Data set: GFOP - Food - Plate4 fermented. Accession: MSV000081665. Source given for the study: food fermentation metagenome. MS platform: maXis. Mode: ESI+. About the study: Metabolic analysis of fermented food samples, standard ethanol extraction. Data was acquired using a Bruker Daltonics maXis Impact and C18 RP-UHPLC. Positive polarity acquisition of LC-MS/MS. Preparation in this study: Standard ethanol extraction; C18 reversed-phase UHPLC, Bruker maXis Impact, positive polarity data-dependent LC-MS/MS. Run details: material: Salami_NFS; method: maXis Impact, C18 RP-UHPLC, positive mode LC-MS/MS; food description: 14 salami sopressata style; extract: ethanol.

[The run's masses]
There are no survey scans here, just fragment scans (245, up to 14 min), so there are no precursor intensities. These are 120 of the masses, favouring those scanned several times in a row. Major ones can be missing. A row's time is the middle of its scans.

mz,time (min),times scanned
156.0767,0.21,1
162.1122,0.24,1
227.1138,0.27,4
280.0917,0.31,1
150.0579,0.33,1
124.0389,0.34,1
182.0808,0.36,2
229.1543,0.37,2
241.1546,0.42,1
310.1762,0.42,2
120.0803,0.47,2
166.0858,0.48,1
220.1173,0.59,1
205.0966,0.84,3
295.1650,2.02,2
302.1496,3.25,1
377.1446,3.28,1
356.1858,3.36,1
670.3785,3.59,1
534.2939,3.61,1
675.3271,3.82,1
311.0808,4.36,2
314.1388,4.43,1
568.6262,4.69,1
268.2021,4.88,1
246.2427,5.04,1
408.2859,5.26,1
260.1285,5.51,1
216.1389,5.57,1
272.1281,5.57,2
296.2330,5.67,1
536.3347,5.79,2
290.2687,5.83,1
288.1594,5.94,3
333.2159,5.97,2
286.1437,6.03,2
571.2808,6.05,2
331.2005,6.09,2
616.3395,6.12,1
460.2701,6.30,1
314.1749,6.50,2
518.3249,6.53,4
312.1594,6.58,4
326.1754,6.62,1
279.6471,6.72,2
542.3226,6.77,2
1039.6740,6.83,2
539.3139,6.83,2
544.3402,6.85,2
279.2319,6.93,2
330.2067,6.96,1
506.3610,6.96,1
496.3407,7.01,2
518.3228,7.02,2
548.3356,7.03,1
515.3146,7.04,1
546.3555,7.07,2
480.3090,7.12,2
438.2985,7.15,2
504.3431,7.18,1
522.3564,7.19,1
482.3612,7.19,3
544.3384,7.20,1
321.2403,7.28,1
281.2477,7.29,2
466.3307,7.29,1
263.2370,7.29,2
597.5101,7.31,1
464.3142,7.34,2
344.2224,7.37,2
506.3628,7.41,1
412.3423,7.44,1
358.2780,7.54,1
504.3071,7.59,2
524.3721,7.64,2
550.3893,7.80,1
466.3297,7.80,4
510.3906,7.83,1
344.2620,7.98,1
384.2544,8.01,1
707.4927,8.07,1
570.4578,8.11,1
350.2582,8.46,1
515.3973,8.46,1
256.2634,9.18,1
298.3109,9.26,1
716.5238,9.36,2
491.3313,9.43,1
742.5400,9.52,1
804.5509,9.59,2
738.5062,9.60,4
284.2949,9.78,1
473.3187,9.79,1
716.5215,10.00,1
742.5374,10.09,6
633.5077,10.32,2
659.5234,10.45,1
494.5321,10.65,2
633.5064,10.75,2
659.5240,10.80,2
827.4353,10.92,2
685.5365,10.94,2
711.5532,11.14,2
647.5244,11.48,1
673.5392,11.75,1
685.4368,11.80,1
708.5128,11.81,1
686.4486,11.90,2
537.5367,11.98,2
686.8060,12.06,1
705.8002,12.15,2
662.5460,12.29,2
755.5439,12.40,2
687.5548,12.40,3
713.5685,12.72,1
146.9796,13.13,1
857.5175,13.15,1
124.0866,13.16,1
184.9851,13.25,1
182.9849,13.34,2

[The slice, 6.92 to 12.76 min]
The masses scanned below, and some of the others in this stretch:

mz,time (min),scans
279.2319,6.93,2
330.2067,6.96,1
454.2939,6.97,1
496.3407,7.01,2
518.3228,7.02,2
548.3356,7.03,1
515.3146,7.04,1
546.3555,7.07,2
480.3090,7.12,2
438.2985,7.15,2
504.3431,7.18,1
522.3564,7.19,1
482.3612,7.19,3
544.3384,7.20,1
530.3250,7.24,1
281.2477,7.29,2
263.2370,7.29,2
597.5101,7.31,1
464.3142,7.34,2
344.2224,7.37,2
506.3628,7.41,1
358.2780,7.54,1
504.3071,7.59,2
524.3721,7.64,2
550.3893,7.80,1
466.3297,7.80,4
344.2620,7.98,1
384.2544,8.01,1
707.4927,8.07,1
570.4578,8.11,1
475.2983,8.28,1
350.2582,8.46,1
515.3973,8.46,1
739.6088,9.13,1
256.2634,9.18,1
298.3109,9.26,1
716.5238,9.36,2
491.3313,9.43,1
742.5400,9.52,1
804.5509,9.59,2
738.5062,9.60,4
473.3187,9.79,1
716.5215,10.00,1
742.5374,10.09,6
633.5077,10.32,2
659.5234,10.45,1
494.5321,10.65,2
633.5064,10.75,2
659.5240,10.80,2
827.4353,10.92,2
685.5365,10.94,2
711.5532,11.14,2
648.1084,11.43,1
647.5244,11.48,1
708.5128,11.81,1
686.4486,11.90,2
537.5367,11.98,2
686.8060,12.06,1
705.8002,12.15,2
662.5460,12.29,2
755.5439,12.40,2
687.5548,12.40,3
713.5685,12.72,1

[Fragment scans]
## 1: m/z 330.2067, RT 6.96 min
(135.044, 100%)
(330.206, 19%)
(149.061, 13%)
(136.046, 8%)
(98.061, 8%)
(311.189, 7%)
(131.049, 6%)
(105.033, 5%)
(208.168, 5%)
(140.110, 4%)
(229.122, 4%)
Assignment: Composition C20H28NO3+; not identified further. Likely class: Benzodioxoles.
Fragment ions: 98.061 = C5H8NO+ | 105.033 = C7H5O+ | 131.049 = C9H7O+ loss of C11H21NO2 | 135.044 = C8H7O2+ loss of C12H21NO | 208.168 = C13H22NO+ loss of C7H6O2 | 330.206 = C20H28NO3+ precursor

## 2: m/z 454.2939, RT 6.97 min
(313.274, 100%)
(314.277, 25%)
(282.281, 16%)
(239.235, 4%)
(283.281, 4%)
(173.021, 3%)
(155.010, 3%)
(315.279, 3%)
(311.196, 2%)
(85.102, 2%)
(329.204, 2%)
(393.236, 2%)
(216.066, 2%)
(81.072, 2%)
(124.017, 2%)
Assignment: lysophosphatidylethanolamine; LPE 16:0; C21H44NO7P; [M+H]+.
Fragment ions: 239.235 = C16H31O+ | 313.274 = C19H37O3+ loss of C2H8NO4P

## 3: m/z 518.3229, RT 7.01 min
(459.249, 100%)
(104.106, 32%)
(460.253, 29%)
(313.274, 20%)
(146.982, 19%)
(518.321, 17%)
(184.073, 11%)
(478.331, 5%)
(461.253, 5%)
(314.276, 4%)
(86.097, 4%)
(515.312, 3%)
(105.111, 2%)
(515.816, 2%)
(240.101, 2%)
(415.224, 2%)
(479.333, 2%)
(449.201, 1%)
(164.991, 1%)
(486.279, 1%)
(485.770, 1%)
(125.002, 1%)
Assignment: Level 3: C24H50NO7P | [M+Na]+ | LPC 16:0 or isomer.
Fragment ions: 86.097 = C5H12N+ | 104.106 = C5H14NO+ | 146.982 = C2H5NaO4P+ | 313.274 = C19H37O3+ | 459.249 = C21H41NaO7P+ loss of C3H9N

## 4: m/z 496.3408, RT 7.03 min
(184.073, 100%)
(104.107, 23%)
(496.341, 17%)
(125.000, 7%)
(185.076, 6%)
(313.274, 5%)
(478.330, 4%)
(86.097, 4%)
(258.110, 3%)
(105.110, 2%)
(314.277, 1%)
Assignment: Appears at about the same time as scan 3, and together they fit one molecule, C24H50NO7P, as [M+Na]+ there and [M+H]+ here. Fragments are those of a lysophosphatidylcholine. Mass fits LPC 16:0, C24H50NO7P, as [M+H]+. The spectrum gives chain length, not branching or attachment site.
Fragment ions: 104.107 = C5H14NO+ | 125.000 = C2H6O4P+ | 184.073 = C5H15NO4P+ | 313.274 = C19H37O3+ loss of C5H14NO4P | 496.341 = C24H51NO7P+ precursor

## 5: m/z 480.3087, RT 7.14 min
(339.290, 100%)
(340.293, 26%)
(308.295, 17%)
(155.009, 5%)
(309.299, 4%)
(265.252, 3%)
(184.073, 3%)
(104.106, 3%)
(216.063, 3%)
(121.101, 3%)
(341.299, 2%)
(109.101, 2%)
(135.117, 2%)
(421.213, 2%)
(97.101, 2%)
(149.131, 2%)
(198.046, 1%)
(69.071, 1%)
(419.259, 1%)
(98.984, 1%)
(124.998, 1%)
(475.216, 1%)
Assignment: LPE 18:1, C23H46NO7P, [M+H]+; lysophosphatidylethanolamine by its class-specific fragments. Double-bond position and branching are not determined.
Fragment ions: 155.009 = C3H8O5P+ | 308.295 = C20H38NO+ loss of C3H9O6P | 339.290 = C21H39O3+ loss of C2H8NO4P

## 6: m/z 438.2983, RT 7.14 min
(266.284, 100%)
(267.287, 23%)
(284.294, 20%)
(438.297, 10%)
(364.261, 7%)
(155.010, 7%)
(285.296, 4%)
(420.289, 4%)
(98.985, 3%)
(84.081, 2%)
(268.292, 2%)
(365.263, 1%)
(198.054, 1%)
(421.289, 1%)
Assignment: LPE O-16:1, C21H44NO6P, [M+H]+ (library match).
Fragment ions: 84.081 = C5H10N+ | 98.985 = H4O4P+ | 155.010 = C3H8O5P+ | 266.284 = C18H36N+ loss of C3H9O6P | 284.294 = C18H38NO+ loss of C3H7O5P | 364.261 = C18H39NO4P+ loss of C3H6O2 | 420.289 = C21H43NO5P+ loss of H2O | 438.297 = C21H45NO6P+ precursor

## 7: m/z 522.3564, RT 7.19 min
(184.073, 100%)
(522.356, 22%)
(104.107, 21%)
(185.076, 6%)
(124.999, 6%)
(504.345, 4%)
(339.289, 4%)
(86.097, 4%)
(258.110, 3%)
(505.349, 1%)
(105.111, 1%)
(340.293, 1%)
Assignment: Level 3: LPC 18:1 | C26H52NO7P | [M+H]+.
Fragment ions: 104.107 = C5H14NO+ | 124.999 = C2H6O4P+ | 184.073 = C5H15NO4P+ | 339.289 = C21H39O3+ loss of C5H14NO4P | 504.345 = C26H51NO6P+ loss of H2O | 522.356 = C26H53NO7P+ precursor

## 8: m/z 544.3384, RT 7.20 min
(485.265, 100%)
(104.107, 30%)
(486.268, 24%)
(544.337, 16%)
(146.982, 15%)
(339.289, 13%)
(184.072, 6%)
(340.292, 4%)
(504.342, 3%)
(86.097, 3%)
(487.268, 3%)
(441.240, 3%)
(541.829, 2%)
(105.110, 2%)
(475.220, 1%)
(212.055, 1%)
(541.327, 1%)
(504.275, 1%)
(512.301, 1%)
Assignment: Elutes with scan 7, and together they fit one molecule, C26H52NO7P, as [M+H]+ there and [M+Na]+ here. Level 3: C26H52NO7P | [M+Na]+ | LPC 18:1 or isomer.
Fragment ions: 86.097 = C5H12N+ | 104.107 = C5H14NO+ | 146.982 = C2H5NaO4P+ | 339.289 = C21H39O3+ | 485.265 = C23H43NaO7P+ loss of C3H9N

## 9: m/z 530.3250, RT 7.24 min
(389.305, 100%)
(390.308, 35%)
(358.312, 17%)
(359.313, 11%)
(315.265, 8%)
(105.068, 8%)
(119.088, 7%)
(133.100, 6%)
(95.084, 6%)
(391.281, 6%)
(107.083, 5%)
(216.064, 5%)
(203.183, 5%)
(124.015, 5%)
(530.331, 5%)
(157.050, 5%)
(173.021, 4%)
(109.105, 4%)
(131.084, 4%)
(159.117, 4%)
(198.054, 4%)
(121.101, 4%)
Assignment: lysophosphatidylethanolamine; LPE 22:4; C27H48NO7P; [M+H]+.
Fragment ions: 95.084 = C7H11+ | 124.015 = C2H7NO3P+ | 133.100 = C10H13+ | 157.050 = C7H9O4+ | 173.021 = C3H10O6P+ | 216.064 = C12H10NO3+ | 358.312 = C24H40NO+ loss of C3H9O6P | 389.305 = C25H41O3+ loss of C2H8NO4P

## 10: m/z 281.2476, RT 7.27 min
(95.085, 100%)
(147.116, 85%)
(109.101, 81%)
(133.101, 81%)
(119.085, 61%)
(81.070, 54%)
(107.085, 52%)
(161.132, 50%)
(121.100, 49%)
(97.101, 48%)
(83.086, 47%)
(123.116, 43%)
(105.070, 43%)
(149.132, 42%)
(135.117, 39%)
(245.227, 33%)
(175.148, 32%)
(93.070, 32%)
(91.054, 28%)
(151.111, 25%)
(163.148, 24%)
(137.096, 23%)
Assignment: Composition C18H33O2+; not identified further.
Fragment ions: 81.070 = C6H9+ | 83.086 = C6H11+ loss of C12H22O2 | 91.054 = C7H7+ | 93.070 = C7H9+ loss of C11H24O2 | 95.085 = C7H11+ loss of C11H22O2 | 97.101 = C7H13+ loss of C11H20O2 | 105.070 = C8H9+ | 107.085 = C8H11+ loss of C10H22O2 | 109.101 = C8H13+ loss of C10H20O2 | 119.085 = C9H11+ | 121.100 = C9H13+ loss of C9H20O2 | 123.116 = C9H15+ loss of C9H18O2 | 133.101 = C10H13+ | 135.117 = C10H15+ loss of C8H18O2 | 137.096 = C9H13O+ loss of C9H20O | 147.116 = C11H15+ | 149.132 = C11H17+ loss of C7H16O2 | 151.111 = C10H15O+ loss of C8H18O | 163.148 = C12H19+ loss of C6H14O2 | 245.227 = C18H29+ loss of 2 H2O

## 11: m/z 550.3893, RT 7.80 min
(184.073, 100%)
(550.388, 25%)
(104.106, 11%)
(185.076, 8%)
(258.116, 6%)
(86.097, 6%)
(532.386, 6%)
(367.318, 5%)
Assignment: LPC 20:1, C28H56NO7P, [M+H]+; lysophosphatidylcholine by its class-specific fragments.
Fragment ions: 86.097 = C5H12N+ | 104.106 = C5H14NO+ | 184.073 = C5H15NO4P+ | 367.318 = C23H43O3+ loss of C5H14NO4P | 550.388 = C28H57NO7P+ precursor

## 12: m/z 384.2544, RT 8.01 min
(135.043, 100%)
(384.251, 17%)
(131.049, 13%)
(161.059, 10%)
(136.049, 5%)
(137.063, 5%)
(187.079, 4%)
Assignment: Tentative: guineensine (C24H33NO3, [M+H]+), CC(C)CNC(=O)C=CC=CCCCCCCC=Cc1ccc2c(c1)OCO2, or a close isomer. The spectrum does not place double bonds or branches.
Fragment ions: 131.049 = C9H7O+ | 135.043 = C8H7O2+ | 161.059 = C10H9O2+ | 384.251 = C24H34NO3+ precursor

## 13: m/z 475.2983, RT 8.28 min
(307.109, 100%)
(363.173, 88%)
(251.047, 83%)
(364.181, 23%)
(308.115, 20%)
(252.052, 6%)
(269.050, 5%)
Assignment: Likely formula C28H43O4P ([M+H]+, ion C28H44O4P+).
Fragment ions: 251.047 = C12H12O4P+ | 307.109 = C16H20O4P+ loss of C12H24 | 363.173 = C20H28O4P+ loss of C8H16 | 364.181 = C20H29O4P+•

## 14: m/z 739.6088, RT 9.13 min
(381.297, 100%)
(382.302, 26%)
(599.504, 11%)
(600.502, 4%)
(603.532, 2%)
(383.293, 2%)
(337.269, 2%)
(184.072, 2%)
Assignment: Composition C42H84NaO8+; not identified further.

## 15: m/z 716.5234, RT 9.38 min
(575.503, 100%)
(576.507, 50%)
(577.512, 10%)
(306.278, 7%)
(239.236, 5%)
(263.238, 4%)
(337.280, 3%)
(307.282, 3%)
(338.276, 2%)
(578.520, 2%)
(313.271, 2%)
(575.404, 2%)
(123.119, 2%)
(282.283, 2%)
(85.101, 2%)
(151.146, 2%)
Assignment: phosphatidylethanolamine; PE 34:2; C39H74NO8P; [M+H]+.
Fragment ions: 239.236 = C16H31O+ | 263.238 = C18H31O+ | 306.278 = C20H36NO+ | 575.503 = C37H67O4+ loss of C2H8NO4P

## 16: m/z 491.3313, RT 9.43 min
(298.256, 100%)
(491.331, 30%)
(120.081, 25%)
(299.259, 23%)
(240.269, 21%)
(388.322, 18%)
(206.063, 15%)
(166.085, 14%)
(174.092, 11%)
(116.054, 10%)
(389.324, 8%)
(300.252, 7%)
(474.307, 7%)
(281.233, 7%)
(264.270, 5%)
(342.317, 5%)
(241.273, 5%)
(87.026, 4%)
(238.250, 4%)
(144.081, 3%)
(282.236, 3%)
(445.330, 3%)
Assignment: Likely formula C28H46N2O3S ([M+H]+, ion C28H47N2O3S+). Likely class: Carboxylic acids and derivatives.
Chance of each structure for C28H46N2O3S [M+H]+: CCCCCCCCCCCCCCCC1NC(C(=O)NC(Cc2ccccc2)C(=O)O)CS1 (in silico) (0.19) | other (0.81)
Fragment ions: 87.026 = C4H7S+ | 120.081 = C8H10N+ | 166.085 = C9H12NO2+ | 206.063 = C11H12NOS+ | 240.269 = C16H34N+ | 298.256 = C18H36NS+ loss of C10H11NO3 | 300.252 = C17H34NO3+ loss of C11H13NS | 491.331 = C28H47N2O3S+ precursor

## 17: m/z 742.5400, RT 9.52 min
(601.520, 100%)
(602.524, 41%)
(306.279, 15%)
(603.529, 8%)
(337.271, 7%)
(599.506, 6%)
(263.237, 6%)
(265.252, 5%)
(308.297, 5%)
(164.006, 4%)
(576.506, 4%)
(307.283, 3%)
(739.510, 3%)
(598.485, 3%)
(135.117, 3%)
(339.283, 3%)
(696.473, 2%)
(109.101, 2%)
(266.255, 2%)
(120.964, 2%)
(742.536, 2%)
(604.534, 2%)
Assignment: [M+H]+ of PE 36:3, C41H76NO8P (rule-based lipid annotation).
Fragment ions: 263.237 = C18H31O+ | 265.252 = C18H33O+ | 306.279 = C20H36NO+ | 601.520 = C39H69O4+ loss of C2H8NO4P | 742.536 = C41H77NO8P+ precursor

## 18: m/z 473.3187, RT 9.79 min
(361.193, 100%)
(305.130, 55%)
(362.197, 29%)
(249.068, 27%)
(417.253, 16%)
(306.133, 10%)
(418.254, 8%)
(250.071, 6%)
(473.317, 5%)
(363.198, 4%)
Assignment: Likely formula C29H45O3P ([M+H]+, ion C29H46O3P+). Likely class: Benzene and substituted derivatives.
Chance of each structure for C29H45O3P [M+H]+: CC(C)(C)c1ccc(OP(C)(=O)Oc2ccc(C(C)(C)C)cc2C(C)(C)C)c(C(C)(C)C)c1 (0.25) | bis(2,4-ditert-butylphenyl) methyl phosphite, COP(Oc1ccc(C(C)(C)C)cc1C(C)(C)C)Oc1ccc(C(C)(C)C)cc1C(C)(C)C (0.14) | Cc1cc(C(C)(C)C)c(OP(O)Oc2ccc(C(C)(C)C)cc2C(C)(C)C)c(C(C)(C)C)c1 (0.11) | other (0.50)
Fragment ions: 305.130 = C17H22O3P+ loss of C12H24 | 361.193 = C21H30O3P+ loss of C8H16 | 417.253 = C25H38O3P+ loss of C4H8 | 473.317 = C29H46O3P+ precursor

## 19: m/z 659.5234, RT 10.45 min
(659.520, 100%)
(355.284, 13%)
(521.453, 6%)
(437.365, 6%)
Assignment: Likely formula C39H72O6 ([M+Na]+, ion C39H72NaO6+). A better scan would help confirm this.
Fragment ions: 355.284 = C21H39O4+ | 659.520 = C39H72NaO6+ precursor

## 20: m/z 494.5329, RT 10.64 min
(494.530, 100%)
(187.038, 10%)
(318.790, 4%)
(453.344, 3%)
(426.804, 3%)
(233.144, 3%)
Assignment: Ion formula probably C33H68NO+. A better scan would help confirm this.

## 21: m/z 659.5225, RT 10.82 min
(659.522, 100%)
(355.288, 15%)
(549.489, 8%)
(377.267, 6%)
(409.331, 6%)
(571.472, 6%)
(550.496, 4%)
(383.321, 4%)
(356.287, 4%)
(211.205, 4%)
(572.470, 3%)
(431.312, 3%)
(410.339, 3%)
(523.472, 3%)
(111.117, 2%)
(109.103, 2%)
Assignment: Composition C39H72NaO6+; not identified further.
Fragment ions: 111.117 = C8H15+ | 211.205 = C14H27O+ | 409.331 = C25H45O4+ | 431.312 = C25H44NaO4+ | 523.472 = C33H63O4+ loss of C6H9NaO2 | 549.489 = C35H65O4+ loss of C4H7NaO2 | 659.522 = C39H72NaO6+ precursor

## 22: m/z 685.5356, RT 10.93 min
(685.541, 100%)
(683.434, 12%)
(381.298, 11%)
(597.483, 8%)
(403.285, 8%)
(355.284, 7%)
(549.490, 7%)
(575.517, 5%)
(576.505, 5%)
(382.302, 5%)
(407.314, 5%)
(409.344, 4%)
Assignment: Ion formula probably C41H74NaO6+. A better scan would help confirm this.
Fragment ions: 355.284 = C21H39O4+ | 403.285 = C25H39O4+ | 409.344 = C27H46NaO+ | 549.490 = C35H65O4+ loss of C6H9NaO2 | 575.517 = C39H68NaO+ loss of C2H6O5 | 597.483 = C37H66NaO4+ loss of C4H8O2 | 685.541 = C41H74NaO6+ precursor

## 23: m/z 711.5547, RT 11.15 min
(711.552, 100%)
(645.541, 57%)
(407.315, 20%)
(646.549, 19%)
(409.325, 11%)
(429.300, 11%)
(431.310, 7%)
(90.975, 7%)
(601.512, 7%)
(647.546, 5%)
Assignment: Likely formula C43H76O6 ([M+Na]+, ion C43H76NaO6+). Likely class: Glycerolipids. A better scan would help confirm this.
Fragment ions: 407.315 = C25H43O4+ | 429.300 = C27H41O4+ | 431.310 = C25H44NaO4+ | 601.512 = C37H70NaO4+ loss of C6H6O2 | 711.552 = C43H76NaO6+ precursor

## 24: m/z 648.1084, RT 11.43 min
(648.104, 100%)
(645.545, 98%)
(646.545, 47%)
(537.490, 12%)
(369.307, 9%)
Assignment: Reads as inorganic or metal-containing ion.

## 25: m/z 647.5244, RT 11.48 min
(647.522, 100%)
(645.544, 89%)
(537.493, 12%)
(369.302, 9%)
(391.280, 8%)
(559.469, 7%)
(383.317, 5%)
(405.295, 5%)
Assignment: Composition C38H72NaO6+; not identified further. A better scan would help confirm this.

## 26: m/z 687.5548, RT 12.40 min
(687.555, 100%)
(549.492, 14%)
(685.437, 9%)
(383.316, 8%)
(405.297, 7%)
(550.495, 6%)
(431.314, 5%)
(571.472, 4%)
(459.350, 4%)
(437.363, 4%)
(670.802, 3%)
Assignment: Ion formula probably C41H76NaO6+.

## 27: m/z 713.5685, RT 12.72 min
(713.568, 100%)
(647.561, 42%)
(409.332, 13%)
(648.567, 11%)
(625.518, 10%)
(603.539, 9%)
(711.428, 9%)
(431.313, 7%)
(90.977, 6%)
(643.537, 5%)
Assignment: Ion formula probably C43H78NaO6+.
Fragment ions: 409.332 = C25H45O4+ | 713.568 = C43H78NaO6+ precursor

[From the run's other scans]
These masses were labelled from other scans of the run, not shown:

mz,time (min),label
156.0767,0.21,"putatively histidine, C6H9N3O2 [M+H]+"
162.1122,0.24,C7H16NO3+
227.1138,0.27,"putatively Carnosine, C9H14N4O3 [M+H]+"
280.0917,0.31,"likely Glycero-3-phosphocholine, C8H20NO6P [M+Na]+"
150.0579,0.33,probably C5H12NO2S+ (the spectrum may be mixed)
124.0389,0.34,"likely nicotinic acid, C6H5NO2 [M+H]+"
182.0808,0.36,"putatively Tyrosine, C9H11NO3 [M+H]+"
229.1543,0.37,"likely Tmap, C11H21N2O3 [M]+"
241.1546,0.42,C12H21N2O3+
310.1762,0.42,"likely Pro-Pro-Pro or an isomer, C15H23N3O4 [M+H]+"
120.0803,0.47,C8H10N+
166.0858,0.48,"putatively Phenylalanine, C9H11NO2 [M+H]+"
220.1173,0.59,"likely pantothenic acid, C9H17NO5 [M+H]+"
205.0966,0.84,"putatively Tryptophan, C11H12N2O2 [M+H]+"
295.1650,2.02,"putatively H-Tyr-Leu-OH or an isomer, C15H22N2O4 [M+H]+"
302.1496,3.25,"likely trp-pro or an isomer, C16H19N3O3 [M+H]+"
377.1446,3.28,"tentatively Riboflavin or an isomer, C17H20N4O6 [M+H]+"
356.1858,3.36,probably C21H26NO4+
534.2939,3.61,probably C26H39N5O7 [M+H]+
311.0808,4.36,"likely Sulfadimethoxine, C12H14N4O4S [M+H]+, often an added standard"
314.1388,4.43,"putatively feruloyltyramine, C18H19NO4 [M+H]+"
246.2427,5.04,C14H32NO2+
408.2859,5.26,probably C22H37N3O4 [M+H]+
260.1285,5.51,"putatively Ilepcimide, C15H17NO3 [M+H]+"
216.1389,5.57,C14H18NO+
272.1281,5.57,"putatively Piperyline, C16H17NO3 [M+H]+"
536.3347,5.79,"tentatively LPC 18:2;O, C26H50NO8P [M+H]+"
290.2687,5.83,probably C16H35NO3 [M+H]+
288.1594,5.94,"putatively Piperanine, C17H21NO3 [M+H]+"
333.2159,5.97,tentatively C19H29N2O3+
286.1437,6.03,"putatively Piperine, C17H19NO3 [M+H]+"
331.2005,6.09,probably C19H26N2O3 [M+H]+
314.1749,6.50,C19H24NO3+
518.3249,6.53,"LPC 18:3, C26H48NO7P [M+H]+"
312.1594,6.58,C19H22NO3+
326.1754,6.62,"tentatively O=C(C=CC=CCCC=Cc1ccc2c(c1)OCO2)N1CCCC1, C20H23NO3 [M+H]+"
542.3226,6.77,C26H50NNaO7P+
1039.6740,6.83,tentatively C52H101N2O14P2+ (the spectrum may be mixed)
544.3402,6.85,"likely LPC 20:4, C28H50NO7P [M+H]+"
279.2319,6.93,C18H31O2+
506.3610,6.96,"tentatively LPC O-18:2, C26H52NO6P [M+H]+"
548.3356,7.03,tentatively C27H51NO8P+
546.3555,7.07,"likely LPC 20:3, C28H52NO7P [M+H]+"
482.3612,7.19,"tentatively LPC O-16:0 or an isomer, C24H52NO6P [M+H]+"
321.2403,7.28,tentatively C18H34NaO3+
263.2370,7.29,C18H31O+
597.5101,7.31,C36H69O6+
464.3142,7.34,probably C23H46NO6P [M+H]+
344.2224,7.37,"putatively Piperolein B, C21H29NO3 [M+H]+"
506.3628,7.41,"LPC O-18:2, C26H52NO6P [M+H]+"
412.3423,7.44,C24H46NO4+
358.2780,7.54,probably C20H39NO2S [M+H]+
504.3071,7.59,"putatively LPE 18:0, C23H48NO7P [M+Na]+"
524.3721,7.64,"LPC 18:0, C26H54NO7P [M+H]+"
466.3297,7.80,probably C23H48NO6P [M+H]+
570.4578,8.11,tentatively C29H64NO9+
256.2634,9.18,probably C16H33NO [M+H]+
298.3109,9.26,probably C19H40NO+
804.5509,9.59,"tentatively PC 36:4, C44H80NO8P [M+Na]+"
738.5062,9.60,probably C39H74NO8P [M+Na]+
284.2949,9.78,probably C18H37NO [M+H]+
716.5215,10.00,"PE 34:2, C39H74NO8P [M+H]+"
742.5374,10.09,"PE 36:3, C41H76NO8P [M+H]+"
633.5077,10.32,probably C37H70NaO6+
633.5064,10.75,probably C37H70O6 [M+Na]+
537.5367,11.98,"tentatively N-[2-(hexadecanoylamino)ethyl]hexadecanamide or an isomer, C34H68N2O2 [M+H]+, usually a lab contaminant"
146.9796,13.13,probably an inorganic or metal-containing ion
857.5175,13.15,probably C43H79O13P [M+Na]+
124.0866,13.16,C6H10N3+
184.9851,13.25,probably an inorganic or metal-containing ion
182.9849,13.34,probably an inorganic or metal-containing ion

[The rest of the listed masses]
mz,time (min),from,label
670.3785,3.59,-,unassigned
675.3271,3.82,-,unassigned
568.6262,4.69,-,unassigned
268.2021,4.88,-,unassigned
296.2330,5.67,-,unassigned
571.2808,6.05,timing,probably [2M+H]+ of the molecule that gives 286.1437 (putatively Piperine)
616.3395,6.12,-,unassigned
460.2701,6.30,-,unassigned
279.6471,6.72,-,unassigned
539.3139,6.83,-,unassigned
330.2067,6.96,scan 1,C20H28NO3+
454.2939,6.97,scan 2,"LPE 16:0, C21H44NO7P [M+H]+"
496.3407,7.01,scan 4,"LPC 16:0, C24H50NO7P [M+H]+"
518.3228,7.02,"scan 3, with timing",probably [M+Na]+ of the molecule that gives 496.3407 (LPC 16:0)
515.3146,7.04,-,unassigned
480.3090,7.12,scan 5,"LPE 18:1, C23H46NO7P [M+H]+"
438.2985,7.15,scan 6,"putatively LPE O-16:1, C21H44NO6P [M+H]+"
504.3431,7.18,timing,probably [M+Na]+ of the molecule that gives 482.3612 (tentatively LPC O-16:0 or an isomer)
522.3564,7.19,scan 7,"LPC 18:1, C26H52NO7P [M+H]+"
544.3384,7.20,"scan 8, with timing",probably [M+Na]+ of the molecule that gives 522.3564 (LPC 18:1)
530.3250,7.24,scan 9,"LPE 22:4, C27H48NO7P [M+H]+"
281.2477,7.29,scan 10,C18H33O2+
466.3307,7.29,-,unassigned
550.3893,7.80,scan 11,"LPC 20:1, C28H56NO7P [M+H]+"
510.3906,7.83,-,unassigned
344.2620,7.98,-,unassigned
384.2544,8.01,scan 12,"tentatively guineensine or an isomer, C24H33NO3 [M+H]+"
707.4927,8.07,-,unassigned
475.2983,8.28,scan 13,probably C28H43O4P [M+H]+
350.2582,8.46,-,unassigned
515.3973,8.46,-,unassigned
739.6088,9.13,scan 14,C42H84NaO8+
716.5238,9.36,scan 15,"PE 34:2, C39H74NO8P [M+H]+"
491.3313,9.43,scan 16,probably C28H46N2O3S [M+H]+
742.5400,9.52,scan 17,"PE 36:3, C41H76NO8P [M+H]+"
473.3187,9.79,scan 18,probably C29H45O3P [M+H]+
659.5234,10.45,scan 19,probably C39H72O6 [M+Na]+
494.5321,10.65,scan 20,tentatively C33H68NO+
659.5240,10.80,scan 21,C39H72NaO6+
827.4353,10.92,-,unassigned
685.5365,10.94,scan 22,tentatively C41H74NaO6+
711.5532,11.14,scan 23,probably C43H76O6 [M+Na]+
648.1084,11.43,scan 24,probably an inorganic or metal-containing ion
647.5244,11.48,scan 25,probably C38H72NaO6+
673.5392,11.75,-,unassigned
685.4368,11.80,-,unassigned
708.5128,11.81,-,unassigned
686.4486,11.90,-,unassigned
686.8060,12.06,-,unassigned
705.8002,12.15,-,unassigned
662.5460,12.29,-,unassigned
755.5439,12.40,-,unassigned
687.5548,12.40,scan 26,tentatively C41H76NaO6+
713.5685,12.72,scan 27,tentatively C43H78NaO6+

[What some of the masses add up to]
- At 6.03 min, 2 masses probably come from one molecule, putatively Piperine (C17H19NO3): 286.1437 [M+H]+ and 571.2808 [2M+H]+.
- At 7.01 min, 2 masses probably come from one molecule, LPC 16:0 (C24H50NO7P): 496.3407 [M+H]+ and 518.3228 [M+Na]+.
- At 7.19 min, 2 masses probably come from one molecule, LPC 18:1 (C26H52NO7P): 522.3564 [M+H]+ and 544.3384 [M+Na]+.
- At 7.19 min, 2 masses probably come from one molecule, tentatively LPC O-16:0 or an isomer (C24H52NO6P): 482.3612 [M+H]+ and 504.3431 [M+Na]+.